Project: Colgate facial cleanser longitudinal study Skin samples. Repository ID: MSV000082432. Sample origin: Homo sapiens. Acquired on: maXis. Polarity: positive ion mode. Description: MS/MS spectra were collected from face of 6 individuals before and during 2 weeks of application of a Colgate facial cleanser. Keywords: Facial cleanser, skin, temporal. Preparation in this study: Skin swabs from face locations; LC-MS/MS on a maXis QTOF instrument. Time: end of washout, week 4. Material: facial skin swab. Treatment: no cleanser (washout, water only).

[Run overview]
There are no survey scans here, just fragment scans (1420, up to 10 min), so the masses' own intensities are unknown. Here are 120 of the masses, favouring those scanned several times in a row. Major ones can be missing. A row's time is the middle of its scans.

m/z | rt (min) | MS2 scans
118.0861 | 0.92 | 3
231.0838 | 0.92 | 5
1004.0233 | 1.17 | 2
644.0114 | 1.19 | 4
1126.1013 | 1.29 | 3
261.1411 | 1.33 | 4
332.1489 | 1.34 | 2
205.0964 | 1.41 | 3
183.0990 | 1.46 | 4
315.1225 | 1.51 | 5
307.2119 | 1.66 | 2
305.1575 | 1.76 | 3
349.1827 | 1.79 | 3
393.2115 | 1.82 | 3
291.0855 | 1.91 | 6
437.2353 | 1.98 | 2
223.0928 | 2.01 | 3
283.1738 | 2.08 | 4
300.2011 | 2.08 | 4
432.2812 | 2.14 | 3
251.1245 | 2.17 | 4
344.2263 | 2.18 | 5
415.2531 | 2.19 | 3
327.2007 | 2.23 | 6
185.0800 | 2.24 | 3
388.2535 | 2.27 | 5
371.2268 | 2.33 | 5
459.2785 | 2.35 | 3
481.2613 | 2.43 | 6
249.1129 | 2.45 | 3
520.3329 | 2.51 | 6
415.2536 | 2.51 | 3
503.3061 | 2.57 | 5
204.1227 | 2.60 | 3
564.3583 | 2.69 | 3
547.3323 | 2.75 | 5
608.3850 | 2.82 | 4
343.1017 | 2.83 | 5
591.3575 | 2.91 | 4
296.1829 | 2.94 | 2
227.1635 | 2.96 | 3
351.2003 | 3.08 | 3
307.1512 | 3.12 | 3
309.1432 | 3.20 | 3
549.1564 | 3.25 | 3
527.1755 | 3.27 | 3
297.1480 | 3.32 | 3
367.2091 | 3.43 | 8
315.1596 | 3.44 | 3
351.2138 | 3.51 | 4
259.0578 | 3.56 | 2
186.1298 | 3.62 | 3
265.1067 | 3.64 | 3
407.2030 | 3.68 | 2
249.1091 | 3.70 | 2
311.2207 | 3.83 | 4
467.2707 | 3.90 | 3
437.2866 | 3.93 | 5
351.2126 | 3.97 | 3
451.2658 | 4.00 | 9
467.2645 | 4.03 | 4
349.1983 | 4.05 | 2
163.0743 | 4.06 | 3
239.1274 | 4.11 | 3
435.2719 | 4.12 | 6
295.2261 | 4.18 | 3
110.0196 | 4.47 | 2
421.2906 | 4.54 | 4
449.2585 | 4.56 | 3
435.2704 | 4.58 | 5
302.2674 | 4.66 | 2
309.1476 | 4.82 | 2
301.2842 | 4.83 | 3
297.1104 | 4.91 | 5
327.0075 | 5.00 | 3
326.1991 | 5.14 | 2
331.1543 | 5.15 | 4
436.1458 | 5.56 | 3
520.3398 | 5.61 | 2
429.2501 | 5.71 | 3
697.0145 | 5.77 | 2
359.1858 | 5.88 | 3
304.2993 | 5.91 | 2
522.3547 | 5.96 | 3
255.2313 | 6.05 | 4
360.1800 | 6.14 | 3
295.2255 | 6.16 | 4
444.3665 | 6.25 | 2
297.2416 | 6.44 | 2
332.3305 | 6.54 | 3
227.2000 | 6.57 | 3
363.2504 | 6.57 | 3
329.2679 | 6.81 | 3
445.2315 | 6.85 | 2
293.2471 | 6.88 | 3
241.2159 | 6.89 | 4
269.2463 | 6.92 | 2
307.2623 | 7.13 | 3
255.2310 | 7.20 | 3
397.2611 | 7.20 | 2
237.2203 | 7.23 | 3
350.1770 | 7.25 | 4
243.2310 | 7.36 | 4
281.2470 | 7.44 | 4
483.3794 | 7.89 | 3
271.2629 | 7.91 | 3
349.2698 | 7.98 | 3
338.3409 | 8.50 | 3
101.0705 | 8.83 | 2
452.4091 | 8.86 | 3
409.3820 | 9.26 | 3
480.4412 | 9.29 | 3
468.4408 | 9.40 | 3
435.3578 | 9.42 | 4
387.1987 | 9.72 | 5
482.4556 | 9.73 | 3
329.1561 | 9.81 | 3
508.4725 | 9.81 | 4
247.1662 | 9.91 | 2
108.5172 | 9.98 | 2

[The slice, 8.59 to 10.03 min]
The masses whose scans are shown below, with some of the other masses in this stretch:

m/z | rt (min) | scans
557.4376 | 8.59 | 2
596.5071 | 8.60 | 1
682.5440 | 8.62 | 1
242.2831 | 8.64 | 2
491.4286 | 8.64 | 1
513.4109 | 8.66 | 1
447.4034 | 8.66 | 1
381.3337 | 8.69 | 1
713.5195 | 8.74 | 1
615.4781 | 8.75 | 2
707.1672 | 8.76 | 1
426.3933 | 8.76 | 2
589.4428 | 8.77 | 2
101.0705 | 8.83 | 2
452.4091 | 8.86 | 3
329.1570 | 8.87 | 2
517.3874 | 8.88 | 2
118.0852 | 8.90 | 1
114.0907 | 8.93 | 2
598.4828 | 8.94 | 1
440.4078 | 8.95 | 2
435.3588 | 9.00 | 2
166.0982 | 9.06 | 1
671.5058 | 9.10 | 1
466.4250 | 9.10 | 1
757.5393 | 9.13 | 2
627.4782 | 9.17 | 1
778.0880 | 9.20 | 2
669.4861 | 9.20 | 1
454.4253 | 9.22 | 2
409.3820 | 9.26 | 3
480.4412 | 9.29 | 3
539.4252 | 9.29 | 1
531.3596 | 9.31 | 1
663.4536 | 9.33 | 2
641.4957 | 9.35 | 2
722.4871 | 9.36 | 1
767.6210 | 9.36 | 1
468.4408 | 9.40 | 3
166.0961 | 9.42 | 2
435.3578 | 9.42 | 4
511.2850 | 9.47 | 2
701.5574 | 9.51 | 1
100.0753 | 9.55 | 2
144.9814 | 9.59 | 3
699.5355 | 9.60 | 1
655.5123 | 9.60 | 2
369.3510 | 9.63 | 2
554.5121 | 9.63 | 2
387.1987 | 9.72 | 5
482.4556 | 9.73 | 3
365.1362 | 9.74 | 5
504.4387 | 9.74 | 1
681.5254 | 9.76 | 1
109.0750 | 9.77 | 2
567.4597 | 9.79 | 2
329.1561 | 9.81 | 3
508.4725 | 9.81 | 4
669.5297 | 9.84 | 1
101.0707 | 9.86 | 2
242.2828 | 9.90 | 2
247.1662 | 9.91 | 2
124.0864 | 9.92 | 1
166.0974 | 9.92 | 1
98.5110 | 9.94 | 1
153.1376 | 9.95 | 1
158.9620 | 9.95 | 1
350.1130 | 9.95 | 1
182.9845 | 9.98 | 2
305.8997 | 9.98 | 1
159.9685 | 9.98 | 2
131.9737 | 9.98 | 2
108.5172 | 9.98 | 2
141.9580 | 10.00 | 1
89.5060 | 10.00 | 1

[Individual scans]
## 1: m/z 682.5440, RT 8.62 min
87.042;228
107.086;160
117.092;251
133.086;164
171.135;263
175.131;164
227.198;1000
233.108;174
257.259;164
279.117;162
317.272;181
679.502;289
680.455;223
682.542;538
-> Fragments with one fitting formula: 117.092 C6H13O2+, 107.086 C8H11+.

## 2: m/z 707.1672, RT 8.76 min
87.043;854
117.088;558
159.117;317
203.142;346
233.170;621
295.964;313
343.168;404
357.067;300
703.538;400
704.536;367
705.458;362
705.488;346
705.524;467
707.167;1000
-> Fragments with one fitting formula: 159.117 C12H15+, 87.043 C4H7O2+.

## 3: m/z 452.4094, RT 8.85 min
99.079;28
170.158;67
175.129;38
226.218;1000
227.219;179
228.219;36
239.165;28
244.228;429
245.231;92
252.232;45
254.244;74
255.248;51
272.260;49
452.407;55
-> Best ion formula, uncertain: C28H54NO3+. (p = 0.68).
Peak formulas, by exact mass:
  452.407 C28H54NO3+ precursor
  272.260 C16H34NO2+ (C12H20O lost)
  252.232 C16H30NO+
  244.228 C14H30NO2+
  226.218 C14H28NO+

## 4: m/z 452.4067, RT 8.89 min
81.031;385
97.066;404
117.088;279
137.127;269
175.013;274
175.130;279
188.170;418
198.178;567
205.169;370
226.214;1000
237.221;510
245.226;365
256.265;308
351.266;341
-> Best ion formula, uncertain: C28H54NO3+. This scan alone may not settle the call. Some main peaks are unassigned, so the spectrum may be mixed.

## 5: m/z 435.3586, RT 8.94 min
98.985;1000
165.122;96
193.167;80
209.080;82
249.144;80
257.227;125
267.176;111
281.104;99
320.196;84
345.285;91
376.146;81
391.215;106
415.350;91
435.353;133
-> Best ion formula, uncertain: C24H52O4P+. (p = 0.87).
Candidates for C24H51O4P [M+H]+, with the chance of each:
  Tris(2-ethylhexyl)phosphate, CCCCC(CC)COP(=O)(OCC(CC)CCCC)OCC(CC)CCCC 25%
  didodecyl hydrogen phosphate, CCCCCCCCCCCCOP(=O)(O)OCCCCCCCCCCCC 5%
  trioctyl phosphate, CCCCCCCCOP(=O)(OCCCCCCCC)OCCCCCCCC 3%
  other 67%
Peak formulas, by exact mass:
  98.985 H4O4P+

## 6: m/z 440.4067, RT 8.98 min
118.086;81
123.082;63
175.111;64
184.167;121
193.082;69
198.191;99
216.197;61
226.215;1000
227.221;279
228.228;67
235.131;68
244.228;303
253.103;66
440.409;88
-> Best ion formula, uncertain: C27H54NO3+. This scan alone may not settle the call. (p = 0.82).
Peak formulas, by exact mass:
  440.409 C27H54NO3+ precursor
  244.228 C14H30NO2+ (C13H24O lost)
  226.215 C14H28NO+
  216.197 C12H26NO2+
  175.111 C12H15O+
  118.086 C5H12NO2+

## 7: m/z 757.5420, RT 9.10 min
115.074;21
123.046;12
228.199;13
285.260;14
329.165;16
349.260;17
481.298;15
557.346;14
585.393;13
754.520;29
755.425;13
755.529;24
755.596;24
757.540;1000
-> Best ion formula, uncertain: C40H78NaO11+. This ion alone may not settle the call.

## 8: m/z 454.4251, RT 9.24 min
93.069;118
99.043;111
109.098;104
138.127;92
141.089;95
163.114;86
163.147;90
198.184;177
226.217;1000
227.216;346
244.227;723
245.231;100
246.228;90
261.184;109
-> Best ion formula, uncertain: C28H56NO3+. (p = 0.84).
Candidates for C28H55NO3 [M+H]+, with the chance of each:
  12-(hexadecanoylamino)dodecanoic acid, CCCCCCCCCCCCCCCC(=O)NCCCCCCCCCCCC(=O)O 14%
  other 86%
Peak formulas, by exact mass:
  244.227 C14H30NO2+
  226.217 C14H28NO+
  198.184 C12H24NO+
  163.147 C12H19+
  138.127 C9H16N+
  99.043 C5H7O2+
  93.069 C7H9+

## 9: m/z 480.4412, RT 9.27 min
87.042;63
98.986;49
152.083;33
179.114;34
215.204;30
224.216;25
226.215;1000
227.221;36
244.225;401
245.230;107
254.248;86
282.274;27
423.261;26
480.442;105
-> Best ion formula, uncertain: C30H58NO3+. This scan alone may not settle the call. (p = 0.82).
Peak formulas, by exact mass:
  480.442 C30H58NO3+ precursor
  254.248 C16H32NO+
  226.215 C14H28NO+

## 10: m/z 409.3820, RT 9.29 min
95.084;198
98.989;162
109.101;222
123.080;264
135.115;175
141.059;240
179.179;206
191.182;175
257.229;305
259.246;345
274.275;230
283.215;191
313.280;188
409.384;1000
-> Ion formula C30H49+; adduct and structure open. This scan alone may not settle the call. Some main peaks are unassigned, so the spectrum may be mixed.

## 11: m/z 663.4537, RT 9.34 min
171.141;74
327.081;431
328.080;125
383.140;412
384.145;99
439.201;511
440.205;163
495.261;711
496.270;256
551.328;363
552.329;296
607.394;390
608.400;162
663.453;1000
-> Losses from the precursor: C4H8 to 607.394.

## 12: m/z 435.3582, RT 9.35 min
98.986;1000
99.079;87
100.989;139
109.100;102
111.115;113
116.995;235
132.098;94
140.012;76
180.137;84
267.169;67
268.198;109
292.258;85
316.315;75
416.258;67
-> Best ion formula, uncertain: C24H52O4P+. This scan alone may not settle the call.

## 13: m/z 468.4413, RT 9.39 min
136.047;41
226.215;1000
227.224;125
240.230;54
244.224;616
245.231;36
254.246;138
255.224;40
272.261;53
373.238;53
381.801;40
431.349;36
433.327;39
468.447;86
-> Best ion formula, uncertain: C29H58NO3+. This scan alone may not settle the call. (p = 0.88).
Peak formulas, by exact mass:
  254.246 C16H32NO+
  240.230 C15H30NO+
  226.215 C14H28NO+

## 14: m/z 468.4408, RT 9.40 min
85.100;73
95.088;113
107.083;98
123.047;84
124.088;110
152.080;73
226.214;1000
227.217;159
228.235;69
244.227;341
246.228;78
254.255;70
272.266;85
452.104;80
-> Best ion formula, uncertain: C29H58NO3+. Some main peaks are unassigned, so the spectrum may be mixed.

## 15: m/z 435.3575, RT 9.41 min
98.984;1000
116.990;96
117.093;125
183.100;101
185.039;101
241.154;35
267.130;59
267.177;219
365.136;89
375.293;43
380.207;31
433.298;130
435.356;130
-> Ion C24H52O4P+, likely [M+H]+ of C24H51O4P; structure open. (p = 0.73). Likely class: Organic phosphoric acids and derivatives. This scan alone may not settle the call.
Candidates for C24H51O4P [M+H]+, with the chance of each:
  Tris(2-ethylhexyl)phosphate, CCCCC(CC)COP(=O)(OCC(CC)CCCC)OCC(CC)CCCC 27%
  didodecyl hydrogen phosphate, CCCCCCCCCCCCOP(=O)(O)OCCCCCCCCCCCC 5%
  trioctyl phosphate, CCCCCCCCOP(=O)(OCCCCCCCC)OCCCCCCCC 3%
  other 65%
Peak formulas, by exact mass:
  435.356 C24H52O4P+ precursor
  98.984 H4O4P+

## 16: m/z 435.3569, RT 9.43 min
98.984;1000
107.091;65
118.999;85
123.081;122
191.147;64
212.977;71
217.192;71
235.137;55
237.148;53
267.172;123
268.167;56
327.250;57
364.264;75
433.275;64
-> Ion C24H52O4P+, likely [M+H]+ of C24H51O4P; structure open. (p = 0.72). Likely class: Organic phosphoric acids and derivatives. This scan alone may not settle the call.
Candidates for C24H51O4P [M+H]+, with the chance of each:
  Tris(2-ethylhexyl)phosphate, CCCCC(CC)COP(=O)(OCC(CC)CCCC)OCC(CC)CCCC 27%
  didodecyl hydrogen phosphate, CCCCCCCCCCCCOP(=O)(O)OCCCCCCCCCCCC 5%
  trioctyl phosphate, CCCCCCCCOP(=O)(OCCCCCCCC)OCCCCCCCC 3%
  other 65%
Peak formulas, by exact mass:
  267.172 C12H28O4P+ (C12H24 lost)
  123.081 C8H11O+
  98.984 H4O4P+

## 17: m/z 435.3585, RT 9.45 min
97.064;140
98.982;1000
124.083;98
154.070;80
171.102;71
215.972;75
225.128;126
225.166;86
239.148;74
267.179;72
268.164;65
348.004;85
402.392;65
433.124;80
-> Ion formula C24H52O4P+; adduct and structure open. Some main peaks are unassigned, so the spectrum may be mixed.

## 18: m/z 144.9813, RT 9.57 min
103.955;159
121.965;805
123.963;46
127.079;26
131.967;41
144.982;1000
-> Reads as inorganic or metal-containing ion. (p = 0.80)

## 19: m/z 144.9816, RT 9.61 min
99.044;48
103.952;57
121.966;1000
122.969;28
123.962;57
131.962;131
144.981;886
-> Reads as inorganic or metal-containing ion. (p = 0.80)

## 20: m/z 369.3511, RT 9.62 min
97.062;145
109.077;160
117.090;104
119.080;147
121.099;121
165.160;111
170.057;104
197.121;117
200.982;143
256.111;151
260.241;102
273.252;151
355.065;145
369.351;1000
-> Ion formula C27H45+; adduct and structure open. This scan alone may not settle the call. Some main peaks are unassigned, so the spectrum may be mixed.

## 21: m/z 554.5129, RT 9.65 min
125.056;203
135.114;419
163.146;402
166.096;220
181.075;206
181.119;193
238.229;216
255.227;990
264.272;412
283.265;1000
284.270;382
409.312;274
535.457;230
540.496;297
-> Best ion formula, uncertain: C34H68NO4+. Some main peaks are unassigned, so the spectrum may be mixed.

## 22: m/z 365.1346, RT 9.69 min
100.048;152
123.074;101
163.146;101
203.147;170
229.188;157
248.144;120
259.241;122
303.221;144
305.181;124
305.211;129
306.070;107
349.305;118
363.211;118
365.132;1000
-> Best ion formula, uncertain: C20H22NaO5+. This ion alone may not settle the call. Some main peaks are unassigned, so the spectrum may be mixed.

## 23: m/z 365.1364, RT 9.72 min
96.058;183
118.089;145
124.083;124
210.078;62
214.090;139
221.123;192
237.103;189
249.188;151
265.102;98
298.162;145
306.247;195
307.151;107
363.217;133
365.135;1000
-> Best ion formula, uncertain: C20H22NaO5+. This ion alone may not settle the call. Some main peaks are unassigned, so the spectrum may be mixed.

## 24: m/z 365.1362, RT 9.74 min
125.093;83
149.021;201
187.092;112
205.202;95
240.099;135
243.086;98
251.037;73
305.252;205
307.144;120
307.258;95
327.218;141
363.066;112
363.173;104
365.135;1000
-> Best ion formula, uncertain: C20H22NaO5+. This ion alone may not settle the call.

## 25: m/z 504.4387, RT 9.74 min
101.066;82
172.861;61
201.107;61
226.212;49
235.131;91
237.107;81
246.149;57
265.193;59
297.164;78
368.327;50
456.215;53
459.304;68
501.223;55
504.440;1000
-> Ion formula C30H59NNaO3+; adduct and structure open. This ion alone may not settle the call.

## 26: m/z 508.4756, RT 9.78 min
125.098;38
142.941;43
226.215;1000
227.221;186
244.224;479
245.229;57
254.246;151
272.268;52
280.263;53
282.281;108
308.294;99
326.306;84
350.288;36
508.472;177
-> Ion C32H62NO3+, likely [M+H]+ of C32H61NO3; structure open. (p = 0.82).
Candidates for C32H61NO3 [M+H]+, with the chance of each:
  CCCCCCCCC=CCCCCCCCC(=O)OCCNC(=O)CCCCCCCCCCC (in silico) 11%
  other 89%
Peak formulas, by exact mass:
  508.472 C32H62NO3+ precursor
  326.306 C20H40NO2+ (C12H22O lost)
  308.294 C20H38NO+
  282.281 C18H36NO+
  280.263 C18H34NO+
  254.246 C16H32NO+
  226.215 C14H28NO+

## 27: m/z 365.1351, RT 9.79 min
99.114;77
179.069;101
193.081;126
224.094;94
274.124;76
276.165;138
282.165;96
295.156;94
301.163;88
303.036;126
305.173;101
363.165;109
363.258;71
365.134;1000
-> Ion formula C20H22NaO5+; adduct and structure open. This ion alone may not settle the call.

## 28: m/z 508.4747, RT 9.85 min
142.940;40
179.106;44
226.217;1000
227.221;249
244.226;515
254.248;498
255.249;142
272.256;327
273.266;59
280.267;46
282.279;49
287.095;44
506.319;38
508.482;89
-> Probably Cer 32:2;O2, C32H61NO3, as [M+H]+. (p = 0.89).
Peak formulas, by exact mass:
  282.279 C18H36NO+
  272.256 C16H34NO2+
  254.248 C16H32NO+
  244.226 C14H30NO2+
  226.217 C14H28NO+
  179.106 C11H15O2+

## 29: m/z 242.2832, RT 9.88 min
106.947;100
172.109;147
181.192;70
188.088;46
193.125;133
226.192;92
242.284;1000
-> Best ion formula, uncertain: C16H36N+.

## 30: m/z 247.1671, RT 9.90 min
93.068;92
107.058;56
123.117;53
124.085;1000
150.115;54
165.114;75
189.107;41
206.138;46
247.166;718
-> Best ion formula, uncertain: C12H19N6+. This scan alone may not settle the call. Some main peaks are unassigned, so the spectrum may be mixed.

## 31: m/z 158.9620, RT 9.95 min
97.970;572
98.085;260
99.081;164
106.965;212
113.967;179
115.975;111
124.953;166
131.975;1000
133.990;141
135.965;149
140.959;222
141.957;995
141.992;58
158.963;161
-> Reads as salt cluster ion. This scan alone may not settle the call. (p = 0.73)

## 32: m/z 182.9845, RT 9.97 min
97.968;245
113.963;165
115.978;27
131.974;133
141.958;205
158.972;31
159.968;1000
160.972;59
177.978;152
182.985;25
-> Reads as inorganic or metal-containing ion. (p = 0.80)

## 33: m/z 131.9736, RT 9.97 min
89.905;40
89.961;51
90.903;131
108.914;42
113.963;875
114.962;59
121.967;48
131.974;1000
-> Probably not a sample metabolite as such: iron adduct ion, FeC2H6NO2+. This scan alone may not settle the call. (p = 0.92)

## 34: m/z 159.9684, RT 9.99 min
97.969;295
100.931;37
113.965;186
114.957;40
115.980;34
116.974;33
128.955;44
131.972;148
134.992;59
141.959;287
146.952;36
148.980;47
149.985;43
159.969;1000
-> Reads as inorganic or metal-containing ion. (p = 0.80)

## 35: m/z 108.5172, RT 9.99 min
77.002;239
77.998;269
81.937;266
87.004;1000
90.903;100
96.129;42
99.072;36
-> Reads as inorganic or metal-containing ion. This scan alone may not settle the call. (p = 0.78)

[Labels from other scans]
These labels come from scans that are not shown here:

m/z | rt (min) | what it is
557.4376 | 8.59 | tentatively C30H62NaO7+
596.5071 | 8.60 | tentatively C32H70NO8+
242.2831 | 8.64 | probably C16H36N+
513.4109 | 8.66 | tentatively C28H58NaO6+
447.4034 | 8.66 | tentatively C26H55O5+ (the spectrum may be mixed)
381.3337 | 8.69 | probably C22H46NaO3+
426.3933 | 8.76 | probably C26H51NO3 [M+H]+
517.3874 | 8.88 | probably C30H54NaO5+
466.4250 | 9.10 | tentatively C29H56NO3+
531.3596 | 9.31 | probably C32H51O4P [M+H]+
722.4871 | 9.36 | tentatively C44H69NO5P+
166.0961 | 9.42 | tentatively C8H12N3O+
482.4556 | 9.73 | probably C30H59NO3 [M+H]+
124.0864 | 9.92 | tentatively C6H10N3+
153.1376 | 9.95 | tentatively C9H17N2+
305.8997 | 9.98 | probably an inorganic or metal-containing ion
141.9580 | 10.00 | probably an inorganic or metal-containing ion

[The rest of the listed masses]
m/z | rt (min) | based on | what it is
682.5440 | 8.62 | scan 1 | no label
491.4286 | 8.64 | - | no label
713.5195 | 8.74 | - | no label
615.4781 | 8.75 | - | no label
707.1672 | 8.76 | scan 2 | no label
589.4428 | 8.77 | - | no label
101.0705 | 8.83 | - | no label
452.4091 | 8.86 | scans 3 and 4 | tentatively C28H54NO3+
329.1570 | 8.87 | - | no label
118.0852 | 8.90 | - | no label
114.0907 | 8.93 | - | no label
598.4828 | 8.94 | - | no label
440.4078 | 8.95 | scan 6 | tentatively C27H54NO3+
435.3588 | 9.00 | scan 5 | tentatively C24H52O4P+
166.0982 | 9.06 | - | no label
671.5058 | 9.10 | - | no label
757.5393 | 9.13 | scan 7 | tentatively C40H78NaO11+
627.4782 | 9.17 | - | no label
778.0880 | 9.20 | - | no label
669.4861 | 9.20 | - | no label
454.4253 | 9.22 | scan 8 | tentatively C28H56NO3+
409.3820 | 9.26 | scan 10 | probably C30H49+ (the spectrum may be mixed)
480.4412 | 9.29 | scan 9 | tentatively C30H58NO3+
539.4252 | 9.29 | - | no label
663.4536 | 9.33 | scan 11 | no label
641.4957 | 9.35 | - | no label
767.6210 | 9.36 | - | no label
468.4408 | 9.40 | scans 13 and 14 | tentatively C29H58NO3+
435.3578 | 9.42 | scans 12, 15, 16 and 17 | probably C24H51O4P [M+H]+
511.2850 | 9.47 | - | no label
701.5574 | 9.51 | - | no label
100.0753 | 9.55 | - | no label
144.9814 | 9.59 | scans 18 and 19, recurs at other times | probably an inorganic or metal-containing ion (perhaps background, or a peak's tail)
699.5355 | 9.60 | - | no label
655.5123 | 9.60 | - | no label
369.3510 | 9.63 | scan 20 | probably C27H45+ (the spectrum may be mixed)
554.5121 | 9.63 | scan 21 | tentatively C34H68NO4+ (the spectrum may be mixed)
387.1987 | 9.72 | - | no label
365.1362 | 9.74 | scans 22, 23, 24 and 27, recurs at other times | tentatively C20H22NaO5+ (the spectrum may be mixed) (perhaps background, or a peak's tail)
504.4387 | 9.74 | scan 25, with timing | probably [M+Na]+ of the molecule that gives 482.4556 (C30H59NO3)
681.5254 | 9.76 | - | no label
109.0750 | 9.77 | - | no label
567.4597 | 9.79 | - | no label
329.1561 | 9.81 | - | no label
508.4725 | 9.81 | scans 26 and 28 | likely Cer 32:2;O2, C32H61NO3 [M+H]+
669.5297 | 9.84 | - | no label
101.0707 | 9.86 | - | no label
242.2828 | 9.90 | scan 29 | tentatively C16H36N+
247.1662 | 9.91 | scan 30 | tentatively C12H19N6+ (the spectrum may be mixed)
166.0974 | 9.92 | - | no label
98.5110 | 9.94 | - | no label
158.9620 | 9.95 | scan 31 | probably a salt cluster ion
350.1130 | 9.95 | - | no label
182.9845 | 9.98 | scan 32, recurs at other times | probably an inorganic or metal-containing ion (perhaps background, or a peak's tail)
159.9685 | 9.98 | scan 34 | probably an inorganic or metal-containing ion
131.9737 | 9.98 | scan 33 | probably an iron adduct ion
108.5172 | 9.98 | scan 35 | probably an inorganic or metal-containing ion
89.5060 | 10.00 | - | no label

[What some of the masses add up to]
- At 9.73 min, 2 masses probably come from one molecule, C30H59NO3: 482.4556 [M+H]+ and 504.4387 [M+Na]+.